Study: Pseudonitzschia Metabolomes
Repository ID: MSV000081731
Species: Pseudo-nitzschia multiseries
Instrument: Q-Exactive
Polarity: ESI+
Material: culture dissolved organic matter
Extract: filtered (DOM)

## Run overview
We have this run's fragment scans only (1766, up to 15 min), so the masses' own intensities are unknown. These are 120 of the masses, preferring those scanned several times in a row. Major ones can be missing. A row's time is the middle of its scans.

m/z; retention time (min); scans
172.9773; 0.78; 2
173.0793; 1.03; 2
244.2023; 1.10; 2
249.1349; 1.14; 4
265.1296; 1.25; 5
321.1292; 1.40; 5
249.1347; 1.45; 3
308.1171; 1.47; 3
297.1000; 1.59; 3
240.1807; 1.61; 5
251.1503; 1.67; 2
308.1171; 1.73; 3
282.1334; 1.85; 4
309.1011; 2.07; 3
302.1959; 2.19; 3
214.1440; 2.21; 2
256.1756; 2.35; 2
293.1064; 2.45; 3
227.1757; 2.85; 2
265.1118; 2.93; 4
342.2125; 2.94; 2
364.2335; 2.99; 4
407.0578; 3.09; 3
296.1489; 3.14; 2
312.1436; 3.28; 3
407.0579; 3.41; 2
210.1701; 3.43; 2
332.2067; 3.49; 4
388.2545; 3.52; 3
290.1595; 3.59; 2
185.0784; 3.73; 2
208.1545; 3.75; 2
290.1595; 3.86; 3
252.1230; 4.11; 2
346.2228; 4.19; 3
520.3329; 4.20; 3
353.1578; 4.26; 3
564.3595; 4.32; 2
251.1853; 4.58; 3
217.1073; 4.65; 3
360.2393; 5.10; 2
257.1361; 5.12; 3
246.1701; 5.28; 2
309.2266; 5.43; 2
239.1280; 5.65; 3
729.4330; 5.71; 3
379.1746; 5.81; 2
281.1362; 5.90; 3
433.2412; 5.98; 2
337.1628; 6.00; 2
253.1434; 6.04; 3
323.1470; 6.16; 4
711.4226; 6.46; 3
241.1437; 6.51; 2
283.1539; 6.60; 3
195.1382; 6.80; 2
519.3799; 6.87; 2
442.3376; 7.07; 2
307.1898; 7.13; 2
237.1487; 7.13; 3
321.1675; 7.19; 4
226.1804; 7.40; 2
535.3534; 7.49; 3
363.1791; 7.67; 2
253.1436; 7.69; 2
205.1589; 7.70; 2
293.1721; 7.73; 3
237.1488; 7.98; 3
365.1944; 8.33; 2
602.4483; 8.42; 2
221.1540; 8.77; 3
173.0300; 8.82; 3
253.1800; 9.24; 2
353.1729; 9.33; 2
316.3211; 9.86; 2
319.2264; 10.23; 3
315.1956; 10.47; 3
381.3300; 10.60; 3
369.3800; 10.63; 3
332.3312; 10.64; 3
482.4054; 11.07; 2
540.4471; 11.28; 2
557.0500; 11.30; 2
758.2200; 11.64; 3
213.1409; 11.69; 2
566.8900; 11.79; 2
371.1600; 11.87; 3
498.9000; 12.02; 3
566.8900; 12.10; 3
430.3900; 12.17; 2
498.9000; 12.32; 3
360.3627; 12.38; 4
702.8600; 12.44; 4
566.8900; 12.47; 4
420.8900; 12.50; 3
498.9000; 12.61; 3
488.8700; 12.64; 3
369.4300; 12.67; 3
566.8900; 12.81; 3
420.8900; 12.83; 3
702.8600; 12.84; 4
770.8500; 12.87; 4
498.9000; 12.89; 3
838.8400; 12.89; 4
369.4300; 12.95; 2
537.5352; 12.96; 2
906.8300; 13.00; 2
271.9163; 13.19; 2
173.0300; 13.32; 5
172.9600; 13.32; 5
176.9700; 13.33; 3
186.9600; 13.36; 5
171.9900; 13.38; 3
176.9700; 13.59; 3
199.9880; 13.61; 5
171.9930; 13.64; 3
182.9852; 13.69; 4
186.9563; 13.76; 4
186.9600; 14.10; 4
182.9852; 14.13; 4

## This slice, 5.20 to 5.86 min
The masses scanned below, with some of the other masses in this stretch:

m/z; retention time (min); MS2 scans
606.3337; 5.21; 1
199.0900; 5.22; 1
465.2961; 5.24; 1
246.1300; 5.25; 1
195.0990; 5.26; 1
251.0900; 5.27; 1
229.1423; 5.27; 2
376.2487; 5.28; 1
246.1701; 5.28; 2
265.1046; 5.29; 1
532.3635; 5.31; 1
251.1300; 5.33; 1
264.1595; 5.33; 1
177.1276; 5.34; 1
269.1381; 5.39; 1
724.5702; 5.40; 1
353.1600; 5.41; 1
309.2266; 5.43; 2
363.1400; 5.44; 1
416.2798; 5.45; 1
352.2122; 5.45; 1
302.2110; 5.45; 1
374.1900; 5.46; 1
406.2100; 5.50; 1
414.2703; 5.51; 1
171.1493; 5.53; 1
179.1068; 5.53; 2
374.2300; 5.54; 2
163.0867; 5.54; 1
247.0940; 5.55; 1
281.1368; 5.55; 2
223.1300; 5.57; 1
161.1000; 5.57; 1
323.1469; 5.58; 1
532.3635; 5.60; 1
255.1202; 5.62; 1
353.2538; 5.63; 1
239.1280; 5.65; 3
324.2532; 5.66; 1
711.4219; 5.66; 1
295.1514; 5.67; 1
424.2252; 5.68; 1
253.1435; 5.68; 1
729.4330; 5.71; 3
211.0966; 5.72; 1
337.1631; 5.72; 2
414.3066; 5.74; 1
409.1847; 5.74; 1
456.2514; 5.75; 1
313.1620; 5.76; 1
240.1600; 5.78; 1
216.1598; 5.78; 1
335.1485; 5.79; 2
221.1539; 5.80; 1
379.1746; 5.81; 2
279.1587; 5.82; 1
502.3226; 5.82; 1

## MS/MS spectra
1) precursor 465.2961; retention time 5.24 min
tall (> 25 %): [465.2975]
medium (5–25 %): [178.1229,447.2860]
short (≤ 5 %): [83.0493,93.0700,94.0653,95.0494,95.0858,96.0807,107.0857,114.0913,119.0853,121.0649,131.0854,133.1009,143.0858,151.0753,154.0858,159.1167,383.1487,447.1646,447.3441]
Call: Ion formula probably C25H41N2O6+.
Fragment ions: 465.2975 C25H41N2O6+ precursor; 447.2860 C25H39N2O5+; 178.1229 C11H16NO+; 159.1167 C12H15+; 154.0858 C8H12NO2+; 151.0753 C9H11O2+; 143.0858 C11H11+; 133.1009 C10H13+; 131.0854 C10H11+; 121.0649 C8H9O+; 119.0853 C9H11+; 114.0913 C6H12NO+; 107.0857 C8H11+; 96.0807 C6H10N+; 95.0858 C7H11+; 95.0494 C6H7O+; 94.0653 C6H8N+; 93.0700 C7H9+; 83.0493 C5H7O+

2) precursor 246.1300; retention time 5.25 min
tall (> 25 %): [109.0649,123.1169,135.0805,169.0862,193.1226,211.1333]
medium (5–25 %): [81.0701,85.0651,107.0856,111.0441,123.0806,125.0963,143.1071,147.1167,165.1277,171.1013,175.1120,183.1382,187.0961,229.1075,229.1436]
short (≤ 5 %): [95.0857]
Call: By mass alone: 147.1167 C11H15+, 107.0856 C8H11+, 81.0701 C6H9+. Formula: undetermined. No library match.

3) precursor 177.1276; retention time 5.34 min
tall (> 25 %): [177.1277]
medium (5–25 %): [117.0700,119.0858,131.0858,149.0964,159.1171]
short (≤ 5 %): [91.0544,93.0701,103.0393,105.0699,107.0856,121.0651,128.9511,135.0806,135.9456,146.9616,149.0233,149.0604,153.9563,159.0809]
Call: Ion formula C12H17O+; adduct and structure open.
Fragment ions: 177.1277 C12H17O+ precursor; 159.1171 C12H15+; 149.0964 C10H13O+; 135.0806 C9H11O+; 131.0858 C10H11+; 121.0651 C8H9O+; 119.0858 C9H11+; 117.0700 C9H9+; 107.0856 C8H11+; 105.0699 C8H9+; 93.0701 C7H9+; 91.0544 C7H7+

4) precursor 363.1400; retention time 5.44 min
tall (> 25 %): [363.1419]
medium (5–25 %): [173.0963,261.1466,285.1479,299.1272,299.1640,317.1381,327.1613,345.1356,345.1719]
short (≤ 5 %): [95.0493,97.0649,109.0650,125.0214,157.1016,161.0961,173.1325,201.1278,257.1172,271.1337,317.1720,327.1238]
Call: Ion formula probably C17H24NaO7+.
Fragment ions: 363.1419 C17H24NaO7+ precursor; 271.1337 C17H19O3+; 261.1466 C14H22NaO3+; 257.1172 C16H17O3+; 201.1278 C14H17O+; 173.1325 C13H17+; 173.0963 C12H13O+; 161.0961 C11H13O+; 157.1016 C12H13+; 125.0214 C4H6NaO3+; 109.0650 C7H9O+; 97.0649 C6H9O+; 95.0493 C6H7O+

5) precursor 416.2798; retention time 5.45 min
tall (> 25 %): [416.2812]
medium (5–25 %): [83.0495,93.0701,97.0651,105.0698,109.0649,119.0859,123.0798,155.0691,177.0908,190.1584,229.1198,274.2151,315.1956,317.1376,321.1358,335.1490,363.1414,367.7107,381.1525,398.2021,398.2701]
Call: Ion formula C25H38NO4+; adduct and structure open.
Structure candidates for C25H37NO4 [M+H]+, most likely first: Phomacin C, CC1=CC2C=C(C)C(C)C3C(CC(C)C)NC(=O)C23C(=O)C=CC(O)CC(CO)C1 7%; Salmeterol, OCc1cc(C(O)CNCCCCCCOCCCCc2ccccc2)ccc1O 4%; none of these 89%
Fragment ions: 416.2812 C25H38NO4+ precursor; 398.2701 C25H36NO3+; 315.1956 C20H27O3+; 190.1584 C13H20N+; 177.0908 C11H13O2+; 123.0798 C8H11O+; 119.0859 C9H11+; 109.0649 C7H9O+; 105.0698 C8H9+; 97.0651 C6H9O+; 93.0701 C7H9+; 83.0495 C5H7O+

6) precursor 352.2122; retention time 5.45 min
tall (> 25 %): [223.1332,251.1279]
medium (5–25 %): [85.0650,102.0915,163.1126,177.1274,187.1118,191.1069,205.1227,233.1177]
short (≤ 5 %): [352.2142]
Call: Ion formula C19H30NO5+; adduct and structure open.
Fragment ions: 352.2142 C19H30NO5+ precursor; 251.1279 C14H19O4+; 233.1177 C14H17O3+; 223.1332 C13H19O3+; 205.1227 C13H17O2+; 191.1069 C12H15O2+; 187.1118 C13H15O+; 177.1274 C12H17O+; 163.1126 C11H15O+; 85.0650 C5H9O+

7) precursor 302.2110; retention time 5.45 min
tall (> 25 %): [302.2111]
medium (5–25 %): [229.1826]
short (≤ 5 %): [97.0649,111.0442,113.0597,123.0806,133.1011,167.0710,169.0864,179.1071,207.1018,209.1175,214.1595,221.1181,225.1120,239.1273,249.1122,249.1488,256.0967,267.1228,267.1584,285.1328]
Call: By mass alone: 133.1011 C10H13+, 123.0806 C8H11O+, 113.0597 C6H9O2+, 111.0442 C6H7O2+, 97.0649 C6H9O+. Tentative formulas, best first: C19H28NO2+ 0.10. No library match.

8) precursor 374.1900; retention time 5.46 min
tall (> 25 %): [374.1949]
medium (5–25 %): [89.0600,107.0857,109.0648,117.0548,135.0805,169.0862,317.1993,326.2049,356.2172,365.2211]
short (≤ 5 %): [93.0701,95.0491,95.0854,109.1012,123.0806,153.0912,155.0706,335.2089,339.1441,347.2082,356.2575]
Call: By mass alone: 169.0862 C9H13O3+, 155.0706 C8H11O3+, 153.0912 C9H13O2+, 135.0805 C9H11O+, 123.0806 C8H11O+, 117.0548 C5H9O3+, 109.1012 C8H13+, 109.0648 C7H9O+, 107.0857 C8H11+, 95.0854 C7H11+, 95.0491 C6H7O+, 93.0701 C7H9+, 89.0600 C4H9O2+. Formula: undetermined. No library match.

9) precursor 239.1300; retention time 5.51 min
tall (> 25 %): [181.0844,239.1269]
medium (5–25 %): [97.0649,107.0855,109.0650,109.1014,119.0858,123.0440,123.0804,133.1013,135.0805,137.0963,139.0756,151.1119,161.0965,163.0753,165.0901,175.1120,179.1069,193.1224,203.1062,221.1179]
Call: Ion formula C13H19O4+; adduct and structure open.
Fragment ions: 239.1269 C13H19O4+ precursor; 221.1179 C13H17O3+; 203.1062 C13H15O2+; 193.1224 C12H17O2+; 179.1069 C11H15O2+; 175.1120 C12H15O+; 163.0753 C10H11O2+; 161.0965 C11H13O+; 151.1119 C10H15O+; 139.0756 C8H11O2+; 137.0963 C9H13O+; 135.0805 C9H11O+; 133.1013 C10H13+; 123.0804 C8H11O+; 123.0440 C7H7O2+; 119.0858 C9H11+; 109.1014 C8H13+; 109.0650 C7H9O+; 107.0855 C8H11+; 97.0649 C6H9O+

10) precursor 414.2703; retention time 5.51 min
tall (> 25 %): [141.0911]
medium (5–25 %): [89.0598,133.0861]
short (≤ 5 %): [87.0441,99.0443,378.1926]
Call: Ion C18H40NO9+, likely [M+NH4]+ of C18H36O9; structure open.
Fragment ions: 141.0911 C8H13O2+; 133.0861 C6H13O3+; 99.0443 C5H7O2+; 89.0598 C4H9O2+; 87.0441 C4H7O2+

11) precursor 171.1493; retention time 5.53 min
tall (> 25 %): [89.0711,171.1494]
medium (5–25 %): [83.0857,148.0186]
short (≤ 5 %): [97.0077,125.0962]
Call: Ion C9H19N2O+, likely [M+H]+ of C9H18N2O; structure open.
Structure candidates for C9H18N2O [M+H]+, most likely first: 2-amino-N-cyclohexylpropanamide, CC(N)C(=O)NC1CCCCC1 8%; 2-(methylamino)-N-(1-methylcyclopentyl)acetamide, CNCC(=O)NC1(C)CCCC1 4%; 1-Cyclohexyl-3-ethylurea, CCNC(=O)NC1CCCCC1 4%; none of these 84%
Fragment ions: 171.1494 C9H19N2O+ precursor; 125.0962 C8H13O+; 89.0711 C3H9N2O+; 83.0857 C6H11+

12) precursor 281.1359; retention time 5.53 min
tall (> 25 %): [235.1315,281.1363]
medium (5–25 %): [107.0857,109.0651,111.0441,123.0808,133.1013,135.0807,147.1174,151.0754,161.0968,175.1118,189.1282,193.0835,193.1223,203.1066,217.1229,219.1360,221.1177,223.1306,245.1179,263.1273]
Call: Ion formula probably C13H22NaO5+. This spectrum alone may not be enough to confirm it.
Fragment ions: 281.1363 C13H22NaO5+ precursor; 235.1315 C12H20NaO3+; 223.1306 C11H20NaO3+; 221.1177 C13H17O3+; 219.1360 C12H20NaO2+; 203.1066 C13H15O2+; 193.1223 C12H17O2+; 193.0835 C9H14NaO3+; 189.1282 C13H17O+; 175.1118 C12H15O+; 161.0968 C11H13O+; 151.0754 C9H11O2+; 147.1174 C11H15+; 135.0807 C9H11O+; 133.1013 C10H13+; 123.0808 C8H11O+; 111.0441 C6H7O2+; 109.0651 C7H9O+; 107.0857 C8H11+

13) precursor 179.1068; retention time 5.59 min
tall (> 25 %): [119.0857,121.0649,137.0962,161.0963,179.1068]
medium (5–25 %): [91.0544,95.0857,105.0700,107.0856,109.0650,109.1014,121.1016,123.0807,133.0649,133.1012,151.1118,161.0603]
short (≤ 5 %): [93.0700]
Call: Ion formula C11H15O2+; adduct and structure open.
Fragment ions: 179.1068 C11H15O2+ precursor; 161.0963 C11H13O+; 151.1118 C10H15O+; 137.0962 C9H13O+; 133.1012 C10H13+; 133.0649 C9H9O+; 123.0807 C8H11O+; 121.1016 C9H13+; 121.0649 C8H9O+; 119.0857 C9H11+; 109.1014 C8H13+; 109.0650 C7H9O+; 107.0856 C8H11+; 105.0700 C8H9+; 95.0857 C7H11+; 93.0700 C7H9+; 91.0544 C7H7+

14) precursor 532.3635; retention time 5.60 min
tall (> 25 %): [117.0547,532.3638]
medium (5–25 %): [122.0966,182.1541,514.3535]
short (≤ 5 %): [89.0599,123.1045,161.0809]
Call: Ion formula probably C31H50NO6+. This ion alone may not settle the call.
Fragment ions: 532.3638 C31H50NO6+ precursor; 514.3535 C31H48NO5+; 182.1541 C11H20NO+; 161.0809 C7H13O4+; 122.0966 C8H12N+; 117.0547 C5H9O3+

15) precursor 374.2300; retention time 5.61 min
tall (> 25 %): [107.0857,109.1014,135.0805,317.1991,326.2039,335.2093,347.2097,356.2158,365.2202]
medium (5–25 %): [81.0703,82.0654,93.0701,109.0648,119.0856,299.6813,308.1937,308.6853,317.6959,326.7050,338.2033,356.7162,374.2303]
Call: By mass alone: 135.0805 C9H11O+, 119.0856 C9H11+, 109.1014 C8H13+, 109.0648 C7H9O+, 107.0857 C8H11+, 93.0701 C7H9+, 82.0654 C5H8N+, 81.0703 C6H9+. Formula: undetermined. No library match.

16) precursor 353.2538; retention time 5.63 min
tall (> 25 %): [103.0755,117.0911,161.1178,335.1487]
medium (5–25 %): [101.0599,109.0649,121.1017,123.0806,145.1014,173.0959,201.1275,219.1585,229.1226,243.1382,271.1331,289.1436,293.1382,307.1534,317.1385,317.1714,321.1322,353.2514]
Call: Ion C17H37O7+, likely [M+H]+ of C17H36O7; structure open.
Fragment ions: 353.2514 C17H37O7+ precursor; 219.1585 C11H23O4+; 173.0959 C12H13O+; 161.1178 C8H17O3+; 145.1014 C11H13+; 123.0806 C8H11O+; 121.1017 C9H13+; 117.0911 C6H13O2+; 109.0649 C7H9O+; 103.0755 C5H11O2+; 101.0599 C5H9O2+

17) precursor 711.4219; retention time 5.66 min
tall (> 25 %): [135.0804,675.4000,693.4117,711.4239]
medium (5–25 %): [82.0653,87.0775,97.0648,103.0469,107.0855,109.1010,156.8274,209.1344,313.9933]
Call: Ion formula probably C40H59N2O9+. This ion alone may not settle the call.
Fragment ions: 711.4239 C40H59N2O9+ precursor; 693.4117 C40H57N2O8+; 675.4000 C40H55N2O7+; 135.0804 C9H11O+; 109.1010 C8H13+; 107.0855 C8H11+; 97.0648 C6H9O+; 82.0653 C5H8N+

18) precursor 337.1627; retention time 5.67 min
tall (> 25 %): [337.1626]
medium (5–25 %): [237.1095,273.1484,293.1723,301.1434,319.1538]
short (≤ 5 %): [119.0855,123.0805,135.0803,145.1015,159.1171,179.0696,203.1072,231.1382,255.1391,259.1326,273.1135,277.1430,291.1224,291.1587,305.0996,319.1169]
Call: Ion formula probably C16H26NaO6+. A better scan would help confirm this.
Fragment ions: 337.1626 C16H26NaO6+ precursor; 293.1723 C15H26NaO4+; 277.1430 C16H21O4+; 259.1326 C16H19O3+; 237.1095 C11H18NaO4+; 231.1382 C15H19O2+; 203.1072 C13H15O2+; 179.0696 C10H11O3+; 159.1171 C12H15+; 145.1015 C11H13+; 135.0803 C9H11O+; 123.0805 C8H11O+; 119.0855 C9H11+

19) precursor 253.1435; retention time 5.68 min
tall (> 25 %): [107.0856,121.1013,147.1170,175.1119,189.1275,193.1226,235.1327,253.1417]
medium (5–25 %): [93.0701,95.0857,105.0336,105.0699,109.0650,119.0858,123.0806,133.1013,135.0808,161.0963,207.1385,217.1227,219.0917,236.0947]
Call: Ion formula C14H21O4+; adduct and structure open.
Structure candidates for C14H20O4 [M+H]+, most likely first: CC1CCC2CC(=O)OC3OC4(C)CCC1C23O4 7%; CC1=COC2OC3(C)CCC4CCCC1C42OO3 4%; none of these 89%
Fragment ions: 253.1417 C14H21O4+ precursor; 235.1327 C14H19O3+; 217.1227 C14H17O2+; 207.1385 C13H19O2+; 193.1226 C12H17O2+; 189.1275 C13H17O+; 175.1119 C12H15O+; 161.0963 C11H13O+; 147.1170 C11H15+; 135.0808 C9H11O+; 133.1013 C10H13+; 123.0806 C8H11O+; 121.1013 C9H13+; 119.0858 C9H11+; 109.0650 C7H9O+; 107.0856 C8H11+; 105.0699 C8H9+; 105.0336 C7H5O+; 95.0857 C7H11+; 93.0701 C7H9+

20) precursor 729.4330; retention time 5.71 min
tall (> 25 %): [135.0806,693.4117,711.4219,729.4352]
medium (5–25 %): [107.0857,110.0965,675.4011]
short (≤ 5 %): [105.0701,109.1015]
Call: Ion C40H61N2O10+, likely [M+H]+ of C40H60N2O10; structure open. A better scan would help confirm this.
Fragment ions: 729.4352 C40H61N2O10+ precursor; 711.4219 C40H59N2O9+; 693.4117 C40H57N2O8+; 675.4011 C40H55N2O7+; 135.0806 C9H11O+; 110.0965 C7H12N+; 109.1015 C8H13+; 107.0857 C8H11+; 105.0701 C8H9+

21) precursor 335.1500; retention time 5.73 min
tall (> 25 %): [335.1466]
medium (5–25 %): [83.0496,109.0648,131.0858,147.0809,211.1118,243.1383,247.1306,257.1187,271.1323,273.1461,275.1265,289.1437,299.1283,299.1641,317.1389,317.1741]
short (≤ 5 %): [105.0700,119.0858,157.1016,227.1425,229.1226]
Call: Precursor loses H2O to 317.1389, 2 H2O to 299.1283, CH2O2 to 289.1437. By mass alone: 157.1016 C12H13+, 131.0858 C10H11+, 119.0858 C9H11+, 109.0648 C7H9O+, 105.0700 C8H9+, 83.0496 C5H7O+. Formula: undetermined. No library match.

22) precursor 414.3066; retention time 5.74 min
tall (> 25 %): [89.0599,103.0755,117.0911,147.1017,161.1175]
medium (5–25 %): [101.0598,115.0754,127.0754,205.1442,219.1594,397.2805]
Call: Ion C19H44NO8+, likely [M+NH4]+ of C19H40O8; structure open. Class: Organooxygen compounds.
Fragment ions: 397.2805 C19H41O8+; 219.1594 C11H23O4+; 205.1442 C10H21O4+; 161.1175 C8H17O3+; 147.1017 C7H15O3+; 127.0754 C7H11O2+; 117.0911 C6H13O2+; 115.0754 C6H11O2+; 103.0755 C5H11O2+; 101.0598 C5H9O2+; 89.0599 C4H9O2+

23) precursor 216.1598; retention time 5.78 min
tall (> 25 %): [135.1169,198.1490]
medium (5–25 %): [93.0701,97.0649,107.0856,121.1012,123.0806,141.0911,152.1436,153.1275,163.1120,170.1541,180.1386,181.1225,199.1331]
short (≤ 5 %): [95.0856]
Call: Ion C11H22NO3+, likely [M+H]+ of C11H21NO3; structure open.
Structure candidates for C11H21NO3 [M+H]+, most likely first: 11-amino-11-oxoundecanoic acid, NC(=O)CCCCCCCCCC(=O)O (in silico) 19%; 11-amino-2-oxoundecanoic acid, NCCCCCCCCCC(=O)C(=O)O 3%; none of these 78%
Fragment ions: 199.1331 C11H19O3+; 198.1490 C11H20NO2+; 181.1225 C11H17O2+; 180.1386 C11H18NO+; 170.1541 C10H20NO+; 163.1120 C11H15O+; 153.1275 C10H17O+; 152.1436 C10H18N+; 141.0911 C8H13O2+; 135.1169 C10H15+; 123.0806 C8H11O+; 121.1012 C9H13+; 107.0856 C8H11+; 97.0649 C6H9O+; 95.0856 C7H11+; 93.0701 C7H9+

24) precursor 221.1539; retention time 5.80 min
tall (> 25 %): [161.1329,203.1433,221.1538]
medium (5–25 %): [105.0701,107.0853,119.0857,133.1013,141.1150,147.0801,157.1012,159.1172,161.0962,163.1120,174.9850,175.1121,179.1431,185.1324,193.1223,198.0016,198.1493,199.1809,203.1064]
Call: Ion formula C14H21O2+; adduct and structure open.
Fragment ions: 221.1538 C14H21O2+ precursor; 203.1433 C14H19O+; 193.1223 C12H17O2+; 185.1324 C14H17+; 179.1431 C12H19O+; 175.1121 C12H15O+; 163.1120 C11H15O+; 161.1329 C12H17+; 161.0962 C11H13O+; 159.1172 C12H15+; 157.1012 C12H13+; 147.0801 C10H11O+; 133.1013 C10H13+; 119.0857 C9H11+; 107.0853 C8H11+; 105.0701 C8H9+

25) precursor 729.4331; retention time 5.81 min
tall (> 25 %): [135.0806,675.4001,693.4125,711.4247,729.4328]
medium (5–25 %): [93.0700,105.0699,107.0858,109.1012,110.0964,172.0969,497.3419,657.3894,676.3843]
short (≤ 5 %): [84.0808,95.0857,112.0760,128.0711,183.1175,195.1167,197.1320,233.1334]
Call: Ion C40H61N2O10+, likely [M+H]+ of C40H60N2O10; structure open.
Fragment ions: 729.4328 C40H61N2O10+ precursor; 711.4247 C40H59N2O9+; 693.4125 C40H57N2O8+; 676.3843 C40H54NO8+; 675.4001 C40H55N2O7+; 657.3894 C40H53N2O6+; 233.1334 C18H17+; 197.1320 C15H17+; 195.1167 C15H15+; 183.1175 C14H15+; 172.0969 C8H14NO3+; 135.0806 C9H11O+; 128.0711 C6H10NO2+; 112.0760 C6H10NO+; 110.0964 C7H12N+; 109.1012 C8H13+; 107.0858 C8H11+; 105.0699 C8H9+; 95.0857 C7H11+; 93.0700 C7H9+; 84.0808 C5H10N+

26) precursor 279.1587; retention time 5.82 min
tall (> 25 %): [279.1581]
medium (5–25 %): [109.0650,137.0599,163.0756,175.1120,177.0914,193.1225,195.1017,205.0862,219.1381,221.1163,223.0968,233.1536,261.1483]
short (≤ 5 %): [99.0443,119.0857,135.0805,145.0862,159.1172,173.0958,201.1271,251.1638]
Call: Ion formula C16H23O4+; adduct and structure open.
Fragment ions: 279.1581 C16H23O4+ precursor; 261.1483 C16H21O3+; 251.1638 C15H23O3+; 233.1536 C15H21O2+; 223.0968 C12H15O4+; 219.1381 C14H19O2+; 205.0862 C12H13O3+; 201.1271 C14H17O+; 195.1017 C11H15O3+; 193.1225 C12H17O2+; 177.0914 C11H13O2+; 175.1120 C12H15O+; 173.0958 C12H13O+; 163.0756 C10H11O2+; 159.1172 C12H15+; 145.0862 C7H13O3+; 137.0599 C8H9O2+; 135.0805 C9H11O+; 119.0857 C9H11+; 109.0650 C7H9O+; 99.0443 C5H7O2+

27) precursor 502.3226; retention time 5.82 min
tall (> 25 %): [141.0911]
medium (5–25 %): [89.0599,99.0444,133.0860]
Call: Ion C22H48NO11+, likely [M+NH4]+ of C22H44O11; structure open.
Fragment ions: 141.0911 C8H13O2+; 133.0860 C6H13O3+; 99.0444 C5H7O2+; 89.0599 C4H9O2+

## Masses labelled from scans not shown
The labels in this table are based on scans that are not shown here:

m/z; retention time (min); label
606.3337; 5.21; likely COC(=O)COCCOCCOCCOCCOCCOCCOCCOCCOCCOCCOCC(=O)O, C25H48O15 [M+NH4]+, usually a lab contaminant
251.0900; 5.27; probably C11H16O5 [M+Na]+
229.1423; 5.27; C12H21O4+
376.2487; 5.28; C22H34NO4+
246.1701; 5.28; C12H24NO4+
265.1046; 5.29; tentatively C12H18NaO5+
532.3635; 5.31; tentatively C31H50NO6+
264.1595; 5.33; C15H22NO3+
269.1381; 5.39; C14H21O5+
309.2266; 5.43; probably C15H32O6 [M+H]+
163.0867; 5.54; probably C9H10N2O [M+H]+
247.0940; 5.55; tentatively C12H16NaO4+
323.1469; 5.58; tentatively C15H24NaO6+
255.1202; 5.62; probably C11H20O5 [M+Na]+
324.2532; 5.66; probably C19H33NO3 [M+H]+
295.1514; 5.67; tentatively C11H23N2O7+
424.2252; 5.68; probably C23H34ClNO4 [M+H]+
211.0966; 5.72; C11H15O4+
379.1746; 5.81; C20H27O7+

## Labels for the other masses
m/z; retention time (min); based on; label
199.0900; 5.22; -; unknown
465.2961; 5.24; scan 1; tentatively C25H41N2O6+
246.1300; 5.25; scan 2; unknown
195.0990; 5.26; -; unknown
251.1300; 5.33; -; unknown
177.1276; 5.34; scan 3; C12H17O+
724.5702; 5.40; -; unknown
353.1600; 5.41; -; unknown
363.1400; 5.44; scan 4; tentatively C17H24NaO7+
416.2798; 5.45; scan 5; C25H38NO4+
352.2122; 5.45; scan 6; C19H30NO5+
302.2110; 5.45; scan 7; unknown
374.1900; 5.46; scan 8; unknown
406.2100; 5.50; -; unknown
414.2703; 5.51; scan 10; probably C18H36O9 [M+NH4]+
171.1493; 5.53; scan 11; probably C9H18N2O [M+H]+
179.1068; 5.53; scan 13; C11H15O2+
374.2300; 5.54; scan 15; unknown
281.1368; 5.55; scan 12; tentatively C13H22NaO5+
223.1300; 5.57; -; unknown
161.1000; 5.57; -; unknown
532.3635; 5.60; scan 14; tentatively C31H50NO6+
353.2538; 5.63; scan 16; probably C17H36O7 [M+H]+
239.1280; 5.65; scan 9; C13H19O4+
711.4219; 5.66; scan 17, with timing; probably [M+H-H2O]+ of the molecule that gives 729.4330 (C40H60N2O10)
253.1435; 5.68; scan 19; C14H21O4+
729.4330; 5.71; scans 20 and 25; probably C40H60N2O10 [M+H]+
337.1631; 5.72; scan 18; tentatively C16H26NaO6+
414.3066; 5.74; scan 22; probably C19H40O8 [M+NH4]+
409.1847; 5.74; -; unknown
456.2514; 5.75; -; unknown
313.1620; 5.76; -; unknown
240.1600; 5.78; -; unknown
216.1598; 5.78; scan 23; probably C11H21NO3 [M+H]+
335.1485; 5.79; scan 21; unknown
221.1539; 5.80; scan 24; C14H21O2+
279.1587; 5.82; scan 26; C16H23O4+
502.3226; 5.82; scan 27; probably C22H44O11 [M+NH4]+

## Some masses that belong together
- At 5.71 min, 2 masses probably come from one molecule, C40H60N2O10: 729.4330 [M+H]+ and 711.4219 [M+H-H2O]+.